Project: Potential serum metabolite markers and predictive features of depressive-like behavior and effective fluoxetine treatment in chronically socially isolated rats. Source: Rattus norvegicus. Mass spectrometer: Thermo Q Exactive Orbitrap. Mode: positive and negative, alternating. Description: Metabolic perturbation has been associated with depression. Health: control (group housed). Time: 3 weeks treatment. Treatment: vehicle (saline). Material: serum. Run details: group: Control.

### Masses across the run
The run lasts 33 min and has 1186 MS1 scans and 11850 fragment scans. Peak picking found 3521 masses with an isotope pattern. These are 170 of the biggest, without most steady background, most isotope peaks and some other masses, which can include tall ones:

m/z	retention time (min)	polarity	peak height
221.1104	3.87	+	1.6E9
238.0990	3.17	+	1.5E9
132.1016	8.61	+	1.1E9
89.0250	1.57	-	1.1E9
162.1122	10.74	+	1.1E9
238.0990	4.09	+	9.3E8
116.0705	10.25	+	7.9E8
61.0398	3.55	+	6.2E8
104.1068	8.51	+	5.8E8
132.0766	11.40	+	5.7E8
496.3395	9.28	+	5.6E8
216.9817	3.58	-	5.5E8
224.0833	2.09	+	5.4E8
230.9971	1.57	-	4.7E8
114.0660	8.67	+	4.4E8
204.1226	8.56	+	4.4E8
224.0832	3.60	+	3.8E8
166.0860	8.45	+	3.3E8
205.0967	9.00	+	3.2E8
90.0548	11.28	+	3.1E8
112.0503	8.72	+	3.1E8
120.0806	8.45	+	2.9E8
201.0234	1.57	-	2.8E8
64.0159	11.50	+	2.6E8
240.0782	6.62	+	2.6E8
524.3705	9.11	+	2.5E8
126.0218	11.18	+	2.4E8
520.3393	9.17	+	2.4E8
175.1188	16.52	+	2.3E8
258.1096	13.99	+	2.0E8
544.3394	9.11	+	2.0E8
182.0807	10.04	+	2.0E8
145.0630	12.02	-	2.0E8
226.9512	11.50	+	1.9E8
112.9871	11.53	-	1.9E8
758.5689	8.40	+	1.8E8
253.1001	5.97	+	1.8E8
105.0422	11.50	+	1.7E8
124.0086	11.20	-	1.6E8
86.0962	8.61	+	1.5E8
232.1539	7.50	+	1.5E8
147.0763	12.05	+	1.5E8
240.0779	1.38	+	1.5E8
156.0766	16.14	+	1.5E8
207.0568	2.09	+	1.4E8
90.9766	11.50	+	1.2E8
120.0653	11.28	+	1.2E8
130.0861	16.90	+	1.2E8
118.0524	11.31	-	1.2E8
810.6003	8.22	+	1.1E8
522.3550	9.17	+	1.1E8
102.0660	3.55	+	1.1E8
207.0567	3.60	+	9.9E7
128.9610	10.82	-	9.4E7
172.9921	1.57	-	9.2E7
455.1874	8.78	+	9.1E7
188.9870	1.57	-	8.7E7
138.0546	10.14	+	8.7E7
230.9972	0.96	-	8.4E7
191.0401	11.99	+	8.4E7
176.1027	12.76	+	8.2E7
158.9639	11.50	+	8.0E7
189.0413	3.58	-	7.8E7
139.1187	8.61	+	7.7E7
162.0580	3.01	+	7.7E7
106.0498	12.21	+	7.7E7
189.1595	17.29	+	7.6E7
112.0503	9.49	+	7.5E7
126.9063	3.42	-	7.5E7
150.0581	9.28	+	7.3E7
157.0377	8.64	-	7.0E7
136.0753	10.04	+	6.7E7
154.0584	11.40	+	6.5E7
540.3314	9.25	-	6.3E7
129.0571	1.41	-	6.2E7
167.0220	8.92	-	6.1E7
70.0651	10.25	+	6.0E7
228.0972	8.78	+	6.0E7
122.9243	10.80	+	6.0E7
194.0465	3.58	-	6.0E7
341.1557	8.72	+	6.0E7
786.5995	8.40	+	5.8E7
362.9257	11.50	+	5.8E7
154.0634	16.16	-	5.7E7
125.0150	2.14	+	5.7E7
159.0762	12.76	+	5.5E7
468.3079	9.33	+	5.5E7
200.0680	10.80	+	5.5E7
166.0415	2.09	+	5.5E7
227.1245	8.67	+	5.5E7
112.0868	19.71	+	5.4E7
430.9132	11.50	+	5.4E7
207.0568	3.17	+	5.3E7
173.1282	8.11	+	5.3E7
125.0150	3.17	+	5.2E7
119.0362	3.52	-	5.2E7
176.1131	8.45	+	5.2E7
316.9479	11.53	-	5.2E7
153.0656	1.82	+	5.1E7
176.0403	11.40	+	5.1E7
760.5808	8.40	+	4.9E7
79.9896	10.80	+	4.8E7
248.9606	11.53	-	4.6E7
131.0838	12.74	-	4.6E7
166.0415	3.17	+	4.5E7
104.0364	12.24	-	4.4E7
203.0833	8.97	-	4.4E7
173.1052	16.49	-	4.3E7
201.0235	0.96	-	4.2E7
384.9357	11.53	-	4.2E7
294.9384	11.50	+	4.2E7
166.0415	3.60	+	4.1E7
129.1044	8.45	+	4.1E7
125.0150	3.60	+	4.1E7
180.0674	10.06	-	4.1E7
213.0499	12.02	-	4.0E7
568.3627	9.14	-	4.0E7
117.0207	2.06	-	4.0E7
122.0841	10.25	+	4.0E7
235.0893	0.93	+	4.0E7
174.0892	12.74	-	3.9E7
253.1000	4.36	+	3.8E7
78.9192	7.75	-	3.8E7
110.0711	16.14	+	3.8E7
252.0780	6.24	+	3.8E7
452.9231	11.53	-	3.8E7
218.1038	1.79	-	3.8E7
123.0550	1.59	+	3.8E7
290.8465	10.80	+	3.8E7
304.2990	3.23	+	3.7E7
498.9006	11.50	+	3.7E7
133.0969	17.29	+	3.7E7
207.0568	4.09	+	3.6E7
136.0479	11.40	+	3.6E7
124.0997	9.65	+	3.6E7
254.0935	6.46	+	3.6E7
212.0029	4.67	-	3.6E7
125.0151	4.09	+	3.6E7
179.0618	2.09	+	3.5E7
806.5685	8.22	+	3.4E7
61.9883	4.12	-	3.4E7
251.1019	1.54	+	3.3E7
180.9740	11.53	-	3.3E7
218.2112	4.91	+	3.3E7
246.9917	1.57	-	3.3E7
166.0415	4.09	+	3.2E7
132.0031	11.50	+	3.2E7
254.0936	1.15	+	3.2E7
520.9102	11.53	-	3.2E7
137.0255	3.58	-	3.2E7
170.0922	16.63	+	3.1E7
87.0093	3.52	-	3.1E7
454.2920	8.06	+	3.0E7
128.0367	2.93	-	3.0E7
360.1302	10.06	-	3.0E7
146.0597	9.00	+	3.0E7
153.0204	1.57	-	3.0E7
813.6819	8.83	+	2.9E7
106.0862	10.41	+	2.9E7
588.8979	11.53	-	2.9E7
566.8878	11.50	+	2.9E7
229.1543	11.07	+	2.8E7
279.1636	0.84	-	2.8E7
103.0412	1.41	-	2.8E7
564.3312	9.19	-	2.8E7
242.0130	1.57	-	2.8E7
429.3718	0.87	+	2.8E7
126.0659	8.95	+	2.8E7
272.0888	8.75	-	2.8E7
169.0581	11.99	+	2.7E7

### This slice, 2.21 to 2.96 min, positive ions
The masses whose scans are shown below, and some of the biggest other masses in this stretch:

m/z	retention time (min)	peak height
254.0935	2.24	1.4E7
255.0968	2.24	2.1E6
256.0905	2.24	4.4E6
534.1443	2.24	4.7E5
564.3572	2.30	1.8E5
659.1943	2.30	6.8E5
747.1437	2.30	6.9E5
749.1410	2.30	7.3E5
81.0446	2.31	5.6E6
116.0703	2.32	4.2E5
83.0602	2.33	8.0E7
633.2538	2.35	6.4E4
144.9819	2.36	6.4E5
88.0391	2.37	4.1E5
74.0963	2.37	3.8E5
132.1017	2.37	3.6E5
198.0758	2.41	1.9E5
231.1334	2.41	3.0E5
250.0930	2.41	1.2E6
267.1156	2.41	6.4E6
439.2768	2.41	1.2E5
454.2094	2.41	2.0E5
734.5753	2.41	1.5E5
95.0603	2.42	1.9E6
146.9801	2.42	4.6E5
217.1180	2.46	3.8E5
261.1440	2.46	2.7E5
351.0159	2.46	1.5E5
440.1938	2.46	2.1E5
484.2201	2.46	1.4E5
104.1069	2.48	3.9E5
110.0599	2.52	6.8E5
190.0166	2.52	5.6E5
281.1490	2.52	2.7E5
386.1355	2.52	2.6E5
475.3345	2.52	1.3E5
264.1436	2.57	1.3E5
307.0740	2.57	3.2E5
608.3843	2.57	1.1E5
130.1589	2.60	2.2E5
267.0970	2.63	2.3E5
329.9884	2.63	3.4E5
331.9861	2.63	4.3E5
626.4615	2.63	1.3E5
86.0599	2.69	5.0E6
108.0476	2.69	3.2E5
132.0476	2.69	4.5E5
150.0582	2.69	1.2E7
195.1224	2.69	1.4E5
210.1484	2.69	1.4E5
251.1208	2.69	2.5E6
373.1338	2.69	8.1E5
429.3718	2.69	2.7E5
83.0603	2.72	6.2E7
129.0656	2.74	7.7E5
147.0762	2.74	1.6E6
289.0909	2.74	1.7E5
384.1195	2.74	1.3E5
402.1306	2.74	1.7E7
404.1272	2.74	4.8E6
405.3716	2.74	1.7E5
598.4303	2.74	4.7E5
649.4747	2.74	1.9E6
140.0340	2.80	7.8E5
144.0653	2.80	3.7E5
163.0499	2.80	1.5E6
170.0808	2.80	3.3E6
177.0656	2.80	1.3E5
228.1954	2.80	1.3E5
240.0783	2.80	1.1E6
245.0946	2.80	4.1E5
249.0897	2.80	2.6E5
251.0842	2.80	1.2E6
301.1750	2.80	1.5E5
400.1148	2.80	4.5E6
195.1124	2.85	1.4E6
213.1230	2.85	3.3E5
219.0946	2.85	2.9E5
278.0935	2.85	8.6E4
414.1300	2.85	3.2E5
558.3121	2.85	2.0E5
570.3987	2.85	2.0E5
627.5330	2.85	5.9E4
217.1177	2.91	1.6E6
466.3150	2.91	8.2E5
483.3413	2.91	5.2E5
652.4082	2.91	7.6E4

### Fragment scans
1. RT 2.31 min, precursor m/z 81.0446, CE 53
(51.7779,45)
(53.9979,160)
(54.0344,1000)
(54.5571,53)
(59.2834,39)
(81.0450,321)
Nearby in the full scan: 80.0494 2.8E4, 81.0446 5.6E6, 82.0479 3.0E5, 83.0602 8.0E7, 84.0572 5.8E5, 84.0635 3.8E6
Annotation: Likely formula C4H4N2 ([M+H]+, ion C4H5N2+).
Assigned peaks: 54.0344 C3H4N+; 81.0450 precursor
Ranked candidates for C4H4N2 [M+H]+: Pyrimidine, c1cncnc1, p=0.29; Pyridazine, c1ccnnc1, p=0.07; Pyrazine, c1cnccn1, p=0.07; none of these, p=0.57

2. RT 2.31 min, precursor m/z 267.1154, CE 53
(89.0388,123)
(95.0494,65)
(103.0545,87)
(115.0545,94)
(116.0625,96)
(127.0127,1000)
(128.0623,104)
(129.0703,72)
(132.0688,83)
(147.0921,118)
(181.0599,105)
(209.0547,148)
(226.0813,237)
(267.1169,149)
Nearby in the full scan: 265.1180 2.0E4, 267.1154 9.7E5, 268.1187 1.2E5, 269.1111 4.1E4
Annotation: No annotation.

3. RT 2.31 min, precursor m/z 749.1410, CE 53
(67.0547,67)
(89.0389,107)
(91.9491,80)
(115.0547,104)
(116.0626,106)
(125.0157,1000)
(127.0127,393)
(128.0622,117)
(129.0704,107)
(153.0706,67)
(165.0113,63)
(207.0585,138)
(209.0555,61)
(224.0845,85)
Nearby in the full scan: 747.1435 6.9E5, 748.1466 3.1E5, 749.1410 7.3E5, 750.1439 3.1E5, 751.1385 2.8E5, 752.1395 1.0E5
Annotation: Not annotated.

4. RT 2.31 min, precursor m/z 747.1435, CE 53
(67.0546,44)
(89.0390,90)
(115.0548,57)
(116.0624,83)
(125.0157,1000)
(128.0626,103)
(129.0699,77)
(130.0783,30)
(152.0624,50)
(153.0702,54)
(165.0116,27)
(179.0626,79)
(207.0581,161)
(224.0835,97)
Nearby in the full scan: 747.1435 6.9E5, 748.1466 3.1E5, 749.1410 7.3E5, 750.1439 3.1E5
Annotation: No confident match or formula.

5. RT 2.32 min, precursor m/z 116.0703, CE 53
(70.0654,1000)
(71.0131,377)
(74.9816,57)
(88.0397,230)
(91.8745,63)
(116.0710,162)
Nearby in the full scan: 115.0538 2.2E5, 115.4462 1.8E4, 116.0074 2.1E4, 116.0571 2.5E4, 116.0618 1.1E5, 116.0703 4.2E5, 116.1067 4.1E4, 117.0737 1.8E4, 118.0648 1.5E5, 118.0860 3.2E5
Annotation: Likely formula C5H9NO2 ([M+H]+, ion C5H10NO2+). Class: Carboxylic acids and derivatives.
Assigned peaks: 70.0654 C4H8N+; 71.0131 C3H3O2+; 88.0397 C3H6NO2+; 116.0710 precursor
Ranked candidates for C5H9NO2 [M+H]+: Proline, O=C(O)C1CCCN1, p=0.41; none of these, p=0.59

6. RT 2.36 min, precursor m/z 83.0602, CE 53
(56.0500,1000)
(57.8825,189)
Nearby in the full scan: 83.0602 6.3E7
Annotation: Likely formula C4H6N2 ([M+H]+, ion C4H7N2+). A better scan would help confirm this.
Assigned peaks: 56.0500 C3H6N+
Ranked candidates for C4H6N2 [M+H]+: Fomepizole, Cc1cn[nH]c1, p=0.37; 1-Methylimidazole, Cn1ccnc1, p=0.11; 4-methylimidazole, Cc1cnc[nH]1, p=0.05; none of these, p=0.47

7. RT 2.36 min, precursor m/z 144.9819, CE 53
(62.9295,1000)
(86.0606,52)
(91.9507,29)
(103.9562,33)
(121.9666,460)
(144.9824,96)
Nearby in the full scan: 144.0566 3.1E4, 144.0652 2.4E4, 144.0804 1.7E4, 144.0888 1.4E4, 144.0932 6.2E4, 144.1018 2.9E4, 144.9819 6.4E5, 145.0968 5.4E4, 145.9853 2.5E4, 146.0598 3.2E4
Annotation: Likely inorganic or metal-containing ion.

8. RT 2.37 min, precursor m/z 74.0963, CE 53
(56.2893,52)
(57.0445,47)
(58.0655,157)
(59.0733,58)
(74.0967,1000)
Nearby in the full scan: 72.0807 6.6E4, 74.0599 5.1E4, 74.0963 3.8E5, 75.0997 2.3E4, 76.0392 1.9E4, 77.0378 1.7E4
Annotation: Composition C4H12N+; not identified further. Class: Organonitrogen compounds.
Assigned peaks: 58.0655 C3H8N+; 74.0967 precursor

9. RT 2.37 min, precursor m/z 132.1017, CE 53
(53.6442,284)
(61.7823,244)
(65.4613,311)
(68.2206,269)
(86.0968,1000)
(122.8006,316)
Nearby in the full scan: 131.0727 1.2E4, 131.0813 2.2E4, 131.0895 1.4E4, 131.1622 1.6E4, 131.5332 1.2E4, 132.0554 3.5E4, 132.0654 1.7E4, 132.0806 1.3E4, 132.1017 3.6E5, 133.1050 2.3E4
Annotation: Composition C6H14NO2+; not identified further. A better scan would help confirm this. Some main peaks are unassigned, so the spectrum may be mixed.

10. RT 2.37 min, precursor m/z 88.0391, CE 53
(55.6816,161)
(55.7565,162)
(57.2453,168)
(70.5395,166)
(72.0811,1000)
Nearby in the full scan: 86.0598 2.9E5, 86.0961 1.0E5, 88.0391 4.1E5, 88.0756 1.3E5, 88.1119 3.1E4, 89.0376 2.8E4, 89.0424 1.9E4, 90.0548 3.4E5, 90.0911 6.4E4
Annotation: Composition C3H6NO2+; not identified further. Possibly formed in the source. Some main peaks are unassigned, so the spectrum may be mixed.

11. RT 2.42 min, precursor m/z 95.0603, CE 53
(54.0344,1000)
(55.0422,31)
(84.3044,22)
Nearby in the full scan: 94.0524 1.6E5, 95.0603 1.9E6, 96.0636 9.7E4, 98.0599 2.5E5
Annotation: Composition C5H7N2+; not identified further.
Assigned peaks: 54.0344 C3H4N+

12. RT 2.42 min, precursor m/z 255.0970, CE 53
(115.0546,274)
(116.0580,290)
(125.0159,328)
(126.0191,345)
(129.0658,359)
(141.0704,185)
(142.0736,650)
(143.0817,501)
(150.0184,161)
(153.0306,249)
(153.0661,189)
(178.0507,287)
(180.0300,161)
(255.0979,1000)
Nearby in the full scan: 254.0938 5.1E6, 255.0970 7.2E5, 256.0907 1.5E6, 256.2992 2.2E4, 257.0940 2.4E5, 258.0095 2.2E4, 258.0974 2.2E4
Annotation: Composition C13H17ClNO2+; not identified further. The selected precursor is its M+1 isotope peak.

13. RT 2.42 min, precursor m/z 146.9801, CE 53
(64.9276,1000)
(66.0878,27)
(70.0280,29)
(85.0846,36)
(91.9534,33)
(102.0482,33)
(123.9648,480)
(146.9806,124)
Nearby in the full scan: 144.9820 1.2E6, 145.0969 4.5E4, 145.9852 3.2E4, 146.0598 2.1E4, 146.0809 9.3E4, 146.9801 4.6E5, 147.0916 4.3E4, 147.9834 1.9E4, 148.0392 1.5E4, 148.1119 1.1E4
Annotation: Likely inorganic or metal-containing ion.

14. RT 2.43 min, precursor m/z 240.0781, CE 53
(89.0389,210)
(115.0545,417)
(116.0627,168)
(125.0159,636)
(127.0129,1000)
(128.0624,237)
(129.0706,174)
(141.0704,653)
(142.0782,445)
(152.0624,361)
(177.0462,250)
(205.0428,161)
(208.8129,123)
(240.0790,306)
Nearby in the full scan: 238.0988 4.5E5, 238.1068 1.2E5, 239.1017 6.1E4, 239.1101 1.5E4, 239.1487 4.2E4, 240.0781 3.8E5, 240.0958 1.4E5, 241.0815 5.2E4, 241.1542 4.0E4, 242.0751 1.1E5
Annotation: Composition C12H15ClNO2+; not identified further.
Assigned peaks: 89.0389 C7H5+; 115.0545 C9H7+; 116.0627 C9H8+•; 125.0159 C7H6Cl+; 128.0624 C10H8+•; 129.0706 C10H9+; 141.0704 C11H9+; 142.0782 C11H10+•; 152.0624 C12H8+•; 177.0462 C11H10Cl+; 205.0428 C12H10ClO+; 240.0790 precursor

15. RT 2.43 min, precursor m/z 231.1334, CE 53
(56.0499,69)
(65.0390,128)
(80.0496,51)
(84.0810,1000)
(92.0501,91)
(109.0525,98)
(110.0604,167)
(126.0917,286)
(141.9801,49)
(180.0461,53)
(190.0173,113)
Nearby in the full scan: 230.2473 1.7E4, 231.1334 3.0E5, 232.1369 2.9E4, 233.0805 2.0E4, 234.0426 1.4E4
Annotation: [M+H]+ of C10H18N2O4, probably N,N'-Diacetyl-lysine, CC(=O)NCCCCC(NC(C)=O)C(=O)O. Class: Carboxylic acids and derivatives.
Assigned peaks: 56.0499 C3H6N+; 65.0390 C5H5+; 80.0496 C5H6N+; 84.0810 C5H10N+; 92.0501 C6H6N+; 110.0604 C6H8NO+; 126.0917 C7H12NO+
Ranked candidates for C10H18N2O4 [M+H]+: N,N'-Diacetyl-lysine, CC(=O)NCCCCC(NC(C)=O)C(=O)O, p=0.75; none of these, p=0.25

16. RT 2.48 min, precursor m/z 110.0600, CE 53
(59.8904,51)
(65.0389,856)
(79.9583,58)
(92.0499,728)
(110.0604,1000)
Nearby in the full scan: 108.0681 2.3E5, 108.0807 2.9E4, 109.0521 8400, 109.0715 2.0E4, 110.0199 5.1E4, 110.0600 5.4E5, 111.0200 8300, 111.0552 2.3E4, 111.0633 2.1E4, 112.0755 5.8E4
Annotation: Likely formula C6H7NO ([M+H]+, ion C6H8NO+).
Assigned peaks: 65.0389 C5H5+; 92.0499 C6H6N+; 110.0604 precursor
Ranked candidates for C6H7NO [M+H]+: 2-aminophenol, Nc1ccccc1O, p=0.17; none of these, p=0.83

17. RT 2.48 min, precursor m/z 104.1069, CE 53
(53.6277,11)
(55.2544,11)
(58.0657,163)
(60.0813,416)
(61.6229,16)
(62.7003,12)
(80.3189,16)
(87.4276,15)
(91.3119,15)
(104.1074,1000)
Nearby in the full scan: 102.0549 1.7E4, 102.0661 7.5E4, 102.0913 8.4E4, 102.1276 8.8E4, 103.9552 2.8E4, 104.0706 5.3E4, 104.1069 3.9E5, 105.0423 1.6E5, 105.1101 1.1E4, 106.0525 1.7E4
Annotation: [M]+ of C5H14NO; a weak lead is Choline, C[N+](C)(C)CCO or something close to it. Class: Organonitrogen compounds.
Assigned peaks: 58.0657 C3H8N+; 60.0813 C3H10N+; 104.1074 precursor
Ranked candidates for C5H14NO [M]+: Choline, C[N+](C)(C)CCO, p=0.47; none of these, p=0.53

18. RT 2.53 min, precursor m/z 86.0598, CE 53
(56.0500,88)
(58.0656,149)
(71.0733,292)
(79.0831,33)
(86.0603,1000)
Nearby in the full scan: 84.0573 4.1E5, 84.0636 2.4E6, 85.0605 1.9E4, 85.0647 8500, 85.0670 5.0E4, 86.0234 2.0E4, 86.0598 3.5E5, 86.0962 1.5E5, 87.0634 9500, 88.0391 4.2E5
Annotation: Likely formula C4H7NO ([M+H]+, ion C4H8NO+).

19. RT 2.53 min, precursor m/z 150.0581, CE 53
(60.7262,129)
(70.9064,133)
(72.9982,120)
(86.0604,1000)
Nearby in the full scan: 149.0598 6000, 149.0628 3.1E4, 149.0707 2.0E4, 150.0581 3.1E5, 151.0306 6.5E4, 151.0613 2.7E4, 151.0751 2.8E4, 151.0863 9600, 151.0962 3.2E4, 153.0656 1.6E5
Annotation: Composition C5H12NO2S+; not identified further.
Assigned peaks: 86.0604 C4H8NO+

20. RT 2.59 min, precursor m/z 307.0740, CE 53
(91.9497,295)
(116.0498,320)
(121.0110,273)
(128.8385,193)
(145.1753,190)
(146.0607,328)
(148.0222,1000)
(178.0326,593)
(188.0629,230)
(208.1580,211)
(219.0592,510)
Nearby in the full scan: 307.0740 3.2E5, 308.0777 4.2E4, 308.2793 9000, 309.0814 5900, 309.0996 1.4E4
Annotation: Tentative composition C14H15N2O4S+. A better scan would help confirm this.
Assigned peaks: 116.0498 C8H6N+; 121.0110 C7H5S+; 146.0607 C9H8NO+; 148.0222 C8H6NS+; 178.0326 C9H8NOS+; 219.0592 C11H11N2OS+

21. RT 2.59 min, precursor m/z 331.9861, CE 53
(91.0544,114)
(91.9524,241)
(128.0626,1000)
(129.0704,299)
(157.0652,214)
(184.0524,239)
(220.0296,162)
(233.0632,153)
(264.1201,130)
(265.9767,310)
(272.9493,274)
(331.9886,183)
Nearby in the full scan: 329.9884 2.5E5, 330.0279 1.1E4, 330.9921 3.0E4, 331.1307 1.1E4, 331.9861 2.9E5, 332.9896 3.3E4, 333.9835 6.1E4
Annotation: No confident match or formula.

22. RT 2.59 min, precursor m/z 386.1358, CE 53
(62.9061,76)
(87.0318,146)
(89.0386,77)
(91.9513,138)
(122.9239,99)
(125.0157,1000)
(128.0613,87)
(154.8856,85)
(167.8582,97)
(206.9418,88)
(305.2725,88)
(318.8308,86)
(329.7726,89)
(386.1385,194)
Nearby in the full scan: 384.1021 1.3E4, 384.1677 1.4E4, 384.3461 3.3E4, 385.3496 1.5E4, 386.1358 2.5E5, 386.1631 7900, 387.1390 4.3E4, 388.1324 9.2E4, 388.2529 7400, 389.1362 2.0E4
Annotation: Formula candidates: C18H25ClNO6+, score 0.12.

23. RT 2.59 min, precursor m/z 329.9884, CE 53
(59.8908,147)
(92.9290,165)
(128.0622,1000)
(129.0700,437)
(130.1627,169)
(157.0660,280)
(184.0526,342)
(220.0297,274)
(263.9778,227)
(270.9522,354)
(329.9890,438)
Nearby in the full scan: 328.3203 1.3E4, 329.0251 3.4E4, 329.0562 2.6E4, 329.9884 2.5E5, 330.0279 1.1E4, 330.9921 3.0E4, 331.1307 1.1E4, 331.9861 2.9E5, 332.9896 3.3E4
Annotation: Formula candidates: C12H14BrNO3P+, score 0.17.

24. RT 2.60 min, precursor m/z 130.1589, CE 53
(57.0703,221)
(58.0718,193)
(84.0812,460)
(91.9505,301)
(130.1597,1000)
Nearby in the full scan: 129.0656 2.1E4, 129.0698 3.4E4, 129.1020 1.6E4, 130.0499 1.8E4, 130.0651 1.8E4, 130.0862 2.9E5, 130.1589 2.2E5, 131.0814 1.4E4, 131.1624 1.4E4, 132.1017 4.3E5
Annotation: Composition C8H20N+; not identified further. The spectrum may be mixed.

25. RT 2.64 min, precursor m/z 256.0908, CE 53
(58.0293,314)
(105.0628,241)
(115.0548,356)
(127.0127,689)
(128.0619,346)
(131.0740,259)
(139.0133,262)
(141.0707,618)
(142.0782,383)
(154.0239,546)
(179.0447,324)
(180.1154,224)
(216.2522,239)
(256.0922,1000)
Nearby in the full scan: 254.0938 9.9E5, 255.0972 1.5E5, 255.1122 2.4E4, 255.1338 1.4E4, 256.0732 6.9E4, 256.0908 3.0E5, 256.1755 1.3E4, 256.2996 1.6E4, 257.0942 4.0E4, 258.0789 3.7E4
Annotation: Composition C13H17ClNO2+; not identified further. The selected precursor is its M+2 isotope peak.

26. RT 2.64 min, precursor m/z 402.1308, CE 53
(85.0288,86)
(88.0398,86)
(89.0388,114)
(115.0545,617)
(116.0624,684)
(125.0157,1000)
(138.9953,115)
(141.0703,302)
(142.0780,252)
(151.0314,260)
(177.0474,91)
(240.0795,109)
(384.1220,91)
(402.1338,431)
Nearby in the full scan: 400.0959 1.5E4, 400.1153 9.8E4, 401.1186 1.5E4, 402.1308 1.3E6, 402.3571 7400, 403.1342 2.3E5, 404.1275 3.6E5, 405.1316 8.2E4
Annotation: Mass differences fit C6H10O5 to 240.0795. Formula candidates: C17H25NO8P+, score 0.79; C18H25ClNO7+, score 0.20. If right, neutral C17H24NO8P, [M+H]+. Under C17H25NO8P+: peaks explained: 384.1220 C17H23NO7P+, 240.0795 C11H15NO3P+, 141.0703 C11H9+, 115.0545 C9H7+, 89.0388 C7H5+, 88.0398 C3H6NO2+, 85.0288 C4H5O2+.

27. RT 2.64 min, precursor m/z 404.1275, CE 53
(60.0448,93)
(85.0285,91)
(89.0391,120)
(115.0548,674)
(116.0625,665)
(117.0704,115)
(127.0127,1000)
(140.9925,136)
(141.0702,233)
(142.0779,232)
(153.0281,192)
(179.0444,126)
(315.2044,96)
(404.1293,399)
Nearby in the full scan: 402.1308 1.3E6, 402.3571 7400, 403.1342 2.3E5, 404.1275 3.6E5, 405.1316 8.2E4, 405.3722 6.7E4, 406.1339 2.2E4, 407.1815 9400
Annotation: No annotation.

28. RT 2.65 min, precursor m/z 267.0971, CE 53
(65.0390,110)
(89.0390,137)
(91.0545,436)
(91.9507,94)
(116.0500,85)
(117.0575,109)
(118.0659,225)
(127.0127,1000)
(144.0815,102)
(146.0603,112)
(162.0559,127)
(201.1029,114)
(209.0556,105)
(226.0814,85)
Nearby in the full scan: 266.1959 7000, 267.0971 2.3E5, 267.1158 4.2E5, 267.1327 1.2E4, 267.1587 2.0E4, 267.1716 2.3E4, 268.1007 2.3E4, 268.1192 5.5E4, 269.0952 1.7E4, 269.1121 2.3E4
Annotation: Unassigned. The spectrum may be mixed.

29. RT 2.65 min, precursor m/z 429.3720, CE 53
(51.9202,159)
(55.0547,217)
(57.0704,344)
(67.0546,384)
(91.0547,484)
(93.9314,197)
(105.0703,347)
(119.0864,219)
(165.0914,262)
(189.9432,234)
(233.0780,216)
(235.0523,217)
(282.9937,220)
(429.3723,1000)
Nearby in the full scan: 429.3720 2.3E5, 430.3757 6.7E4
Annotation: Tentative composition C29H49O2+.
Assigned peaks: 55.0547 C4H7+; 57.0704 C4H9+; 67.0546 C5H7+; 91.0547 C7H7+; 105.0703 C8H9+; 119.0864 C9H11+; 165.0914 C10H13O2+; 429.3723 precursor

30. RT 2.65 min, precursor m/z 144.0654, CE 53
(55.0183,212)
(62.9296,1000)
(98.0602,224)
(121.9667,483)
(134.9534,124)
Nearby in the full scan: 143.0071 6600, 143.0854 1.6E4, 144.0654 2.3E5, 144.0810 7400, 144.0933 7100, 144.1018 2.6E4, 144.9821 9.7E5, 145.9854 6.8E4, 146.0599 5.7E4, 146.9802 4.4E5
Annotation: Tentative composition C6H10NO3+. A better scan would help confirm this. Some main peaks are unassigned, so the spectrum may be mixed.

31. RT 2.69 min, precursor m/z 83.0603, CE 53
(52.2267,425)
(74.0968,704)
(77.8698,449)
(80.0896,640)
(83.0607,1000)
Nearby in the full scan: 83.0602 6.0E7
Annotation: Composition C4H7N2+; not identified further. A better scan would help confirm this. Some main peaks are unassigned, so the spectrum may be mixed.

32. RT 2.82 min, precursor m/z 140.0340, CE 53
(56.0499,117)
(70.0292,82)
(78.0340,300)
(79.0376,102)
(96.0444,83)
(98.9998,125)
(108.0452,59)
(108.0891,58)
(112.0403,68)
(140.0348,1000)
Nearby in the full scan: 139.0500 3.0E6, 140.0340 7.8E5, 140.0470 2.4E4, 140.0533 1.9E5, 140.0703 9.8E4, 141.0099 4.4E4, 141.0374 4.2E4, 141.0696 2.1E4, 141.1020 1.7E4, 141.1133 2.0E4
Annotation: Likely formula C6H5NO3 ([M+H]+, ion C6H6NO3+).
Assigned peaks: 56.0499 C3H6N+; 70.0292 C3H4NO+; 78.0340 C5H4N+; 96.0444 C5H6NO+; 112.0403 C5H6NO2+; 140.0348 precursor

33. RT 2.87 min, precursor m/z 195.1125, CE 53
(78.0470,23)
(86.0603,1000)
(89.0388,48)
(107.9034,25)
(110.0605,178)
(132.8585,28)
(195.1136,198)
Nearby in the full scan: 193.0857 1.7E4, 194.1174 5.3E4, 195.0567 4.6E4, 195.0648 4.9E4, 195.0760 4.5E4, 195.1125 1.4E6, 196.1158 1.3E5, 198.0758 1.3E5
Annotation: Composition C10H15N2O2+; not identified further.
Assigned peaks: 86.0603 C4H8NO+; 89.0388 C7H5+; 110.0605 C6H8NO+; 195.1136 precursor

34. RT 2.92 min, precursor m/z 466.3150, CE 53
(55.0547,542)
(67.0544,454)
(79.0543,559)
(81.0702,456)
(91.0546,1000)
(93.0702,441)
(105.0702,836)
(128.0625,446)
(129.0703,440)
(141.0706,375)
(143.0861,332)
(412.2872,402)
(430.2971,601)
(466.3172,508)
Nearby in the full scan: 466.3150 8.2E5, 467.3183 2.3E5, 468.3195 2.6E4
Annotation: Composition C26H44NO6+; not identified further. Class: Steroids and steroid derivatives.
Assigned peaks: 55.0547 C4H7+; 67.0544 C5H7+; 79.0543 C6H7+; 81.0702 C6H9+; 91.0546 C7H7+; 93.0702 C7H9+; 105.0702 C8H9+; 128.0625 C10H8+•; 129.0703 C10H9+; 141.0706 C11H9+; 143.0861 C11H11+; 412.2872 C26H38NO3+; 430.2971 C26H40NO4+; 466.3172 precursor

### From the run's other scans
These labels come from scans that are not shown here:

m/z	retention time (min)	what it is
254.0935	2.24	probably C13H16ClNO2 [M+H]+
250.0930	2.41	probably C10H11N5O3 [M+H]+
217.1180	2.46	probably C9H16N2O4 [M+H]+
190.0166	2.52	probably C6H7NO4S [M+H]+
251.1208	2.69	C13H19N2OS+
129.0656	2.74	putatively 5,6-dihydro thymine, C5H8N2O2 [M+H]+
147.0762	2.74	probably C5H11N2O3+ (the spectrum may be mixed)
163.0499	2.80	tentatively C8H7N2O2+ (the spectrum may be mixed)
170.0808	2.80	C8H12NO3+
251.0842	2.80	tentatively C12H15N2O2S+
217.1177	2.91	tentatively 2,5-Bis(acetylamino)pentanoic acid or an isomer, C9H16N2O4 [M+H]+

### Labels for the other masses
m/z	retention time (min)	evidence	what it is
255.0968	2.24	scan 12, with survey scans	probably an isotope peak of 254.0935
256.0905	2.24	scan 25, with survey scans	probably an isotope peak of 254.0935
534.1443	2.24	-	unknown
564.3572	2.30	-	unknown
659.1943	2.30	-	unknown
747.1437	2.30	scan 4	unknown
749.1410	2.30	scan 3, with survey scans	probably an isotope peak of 747.1437
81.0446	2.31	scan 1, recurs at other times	probably C4H4N2 [M+H]+ (perhaps background, or a peak's tail)
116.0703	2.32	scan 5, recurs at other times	probably C5H9NO2 [M+H]+ (perhaps background, or a peak's tail)
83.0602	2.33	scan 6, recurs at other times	probably C4H6N2 [M+H]+ (perhaps background, or a peak's tail)
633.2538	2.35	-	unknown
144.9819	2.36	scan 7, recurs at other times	probably an inorganic or metal-containing ion (perhaps background, or a peak's tail)
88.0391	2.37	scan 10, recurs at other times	probably C3H6NO2+ (the spectrum may be mixed) (perhaps background, or a peak's tail)
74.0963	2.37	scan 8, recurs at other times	C4H12N+ (perhaps background, or a peak's tail)
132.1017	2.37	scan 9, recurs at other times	probably C6H14NO2+ (the spectrum may be mixed) (perhaps background, or a peak's tail)
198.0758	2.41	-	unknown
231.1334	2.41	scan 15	likely N,N'-Diacetyl-lysine, C10H18N2O4 [M+H]+
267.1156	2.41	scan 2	unknown
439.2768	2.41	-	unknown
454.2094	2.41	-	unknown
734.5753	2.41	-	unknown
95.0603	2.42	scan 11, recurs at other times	C5H7N2+ (perhaps background, or a peak's tail)
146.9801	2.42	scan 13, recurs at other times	probably an inorganic or metal-containing ion (perhaps background, or a peak's tail)
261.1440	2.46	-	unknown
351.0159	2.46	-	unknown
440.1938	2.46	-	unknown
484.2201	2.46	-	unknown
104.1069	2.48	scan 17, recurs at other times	tentatively Choline or an isomer, C5H14NO [M]+ (perhaps background, or a peak's tail)
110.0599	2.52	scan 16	probably C6H7NO [M+H]+
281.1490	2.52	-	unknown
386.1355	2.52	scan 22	unknown
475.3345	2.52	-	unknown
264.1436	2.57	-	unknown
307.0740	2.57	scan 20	tentatively C14H15N2O4S+
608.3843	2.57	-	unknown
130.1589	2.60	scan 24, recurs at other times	probably C8H20N+ (the spectrum may be mixed) (perhaps background, or a peak's tail)
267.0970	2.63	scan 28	unknown
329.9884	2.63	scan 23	unknown
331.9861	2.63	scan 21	unknown
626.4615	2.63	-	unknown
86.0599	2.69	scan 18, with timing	C4H8NO+, probably an in-source fragment of the molecule that gives 150.0582 (C5H12NO2S+)
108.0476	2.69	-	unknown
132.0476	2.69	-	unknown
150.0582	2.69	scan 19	C5H12NO2S+
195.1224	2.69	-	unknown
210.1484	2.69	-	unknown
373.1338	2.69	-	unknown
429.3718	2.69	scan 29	tentatively C29H49O2+
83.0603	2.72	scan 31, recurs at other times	probably C4H7N2+ (the spectrum may be mixed) (perhaps background, or a peak's tail)
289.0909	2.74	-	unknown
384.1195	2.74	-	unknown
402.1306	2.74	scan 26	unknown
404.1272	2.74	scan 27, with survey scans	probably an isotope peak of 402.1306
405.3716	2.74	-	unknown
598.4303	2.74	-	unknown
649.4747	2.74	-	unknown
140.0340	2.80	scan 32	probably C6H5NO3 [M+H]+
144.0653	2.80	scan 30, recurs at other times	tentatively C6H10NO3+ (the spectrum may be mixed) (perhaps background, or a peak's tail)
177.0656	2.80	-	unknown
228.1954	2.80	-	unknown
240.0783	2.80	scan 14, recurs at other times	C12H15ClNO2+ (perhaps background, or a peak's tail)
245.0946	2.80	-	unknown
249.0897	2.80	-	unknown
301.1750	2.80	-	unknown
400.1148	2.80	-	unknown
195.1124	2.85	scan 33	C10H15N2O2+
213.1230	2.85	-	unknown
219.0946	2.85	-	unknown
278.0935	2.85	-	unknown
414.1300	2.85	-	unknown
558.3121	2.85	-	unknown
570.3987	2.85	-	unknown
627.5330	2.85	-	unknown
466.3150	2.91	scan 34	C26H44NO6+
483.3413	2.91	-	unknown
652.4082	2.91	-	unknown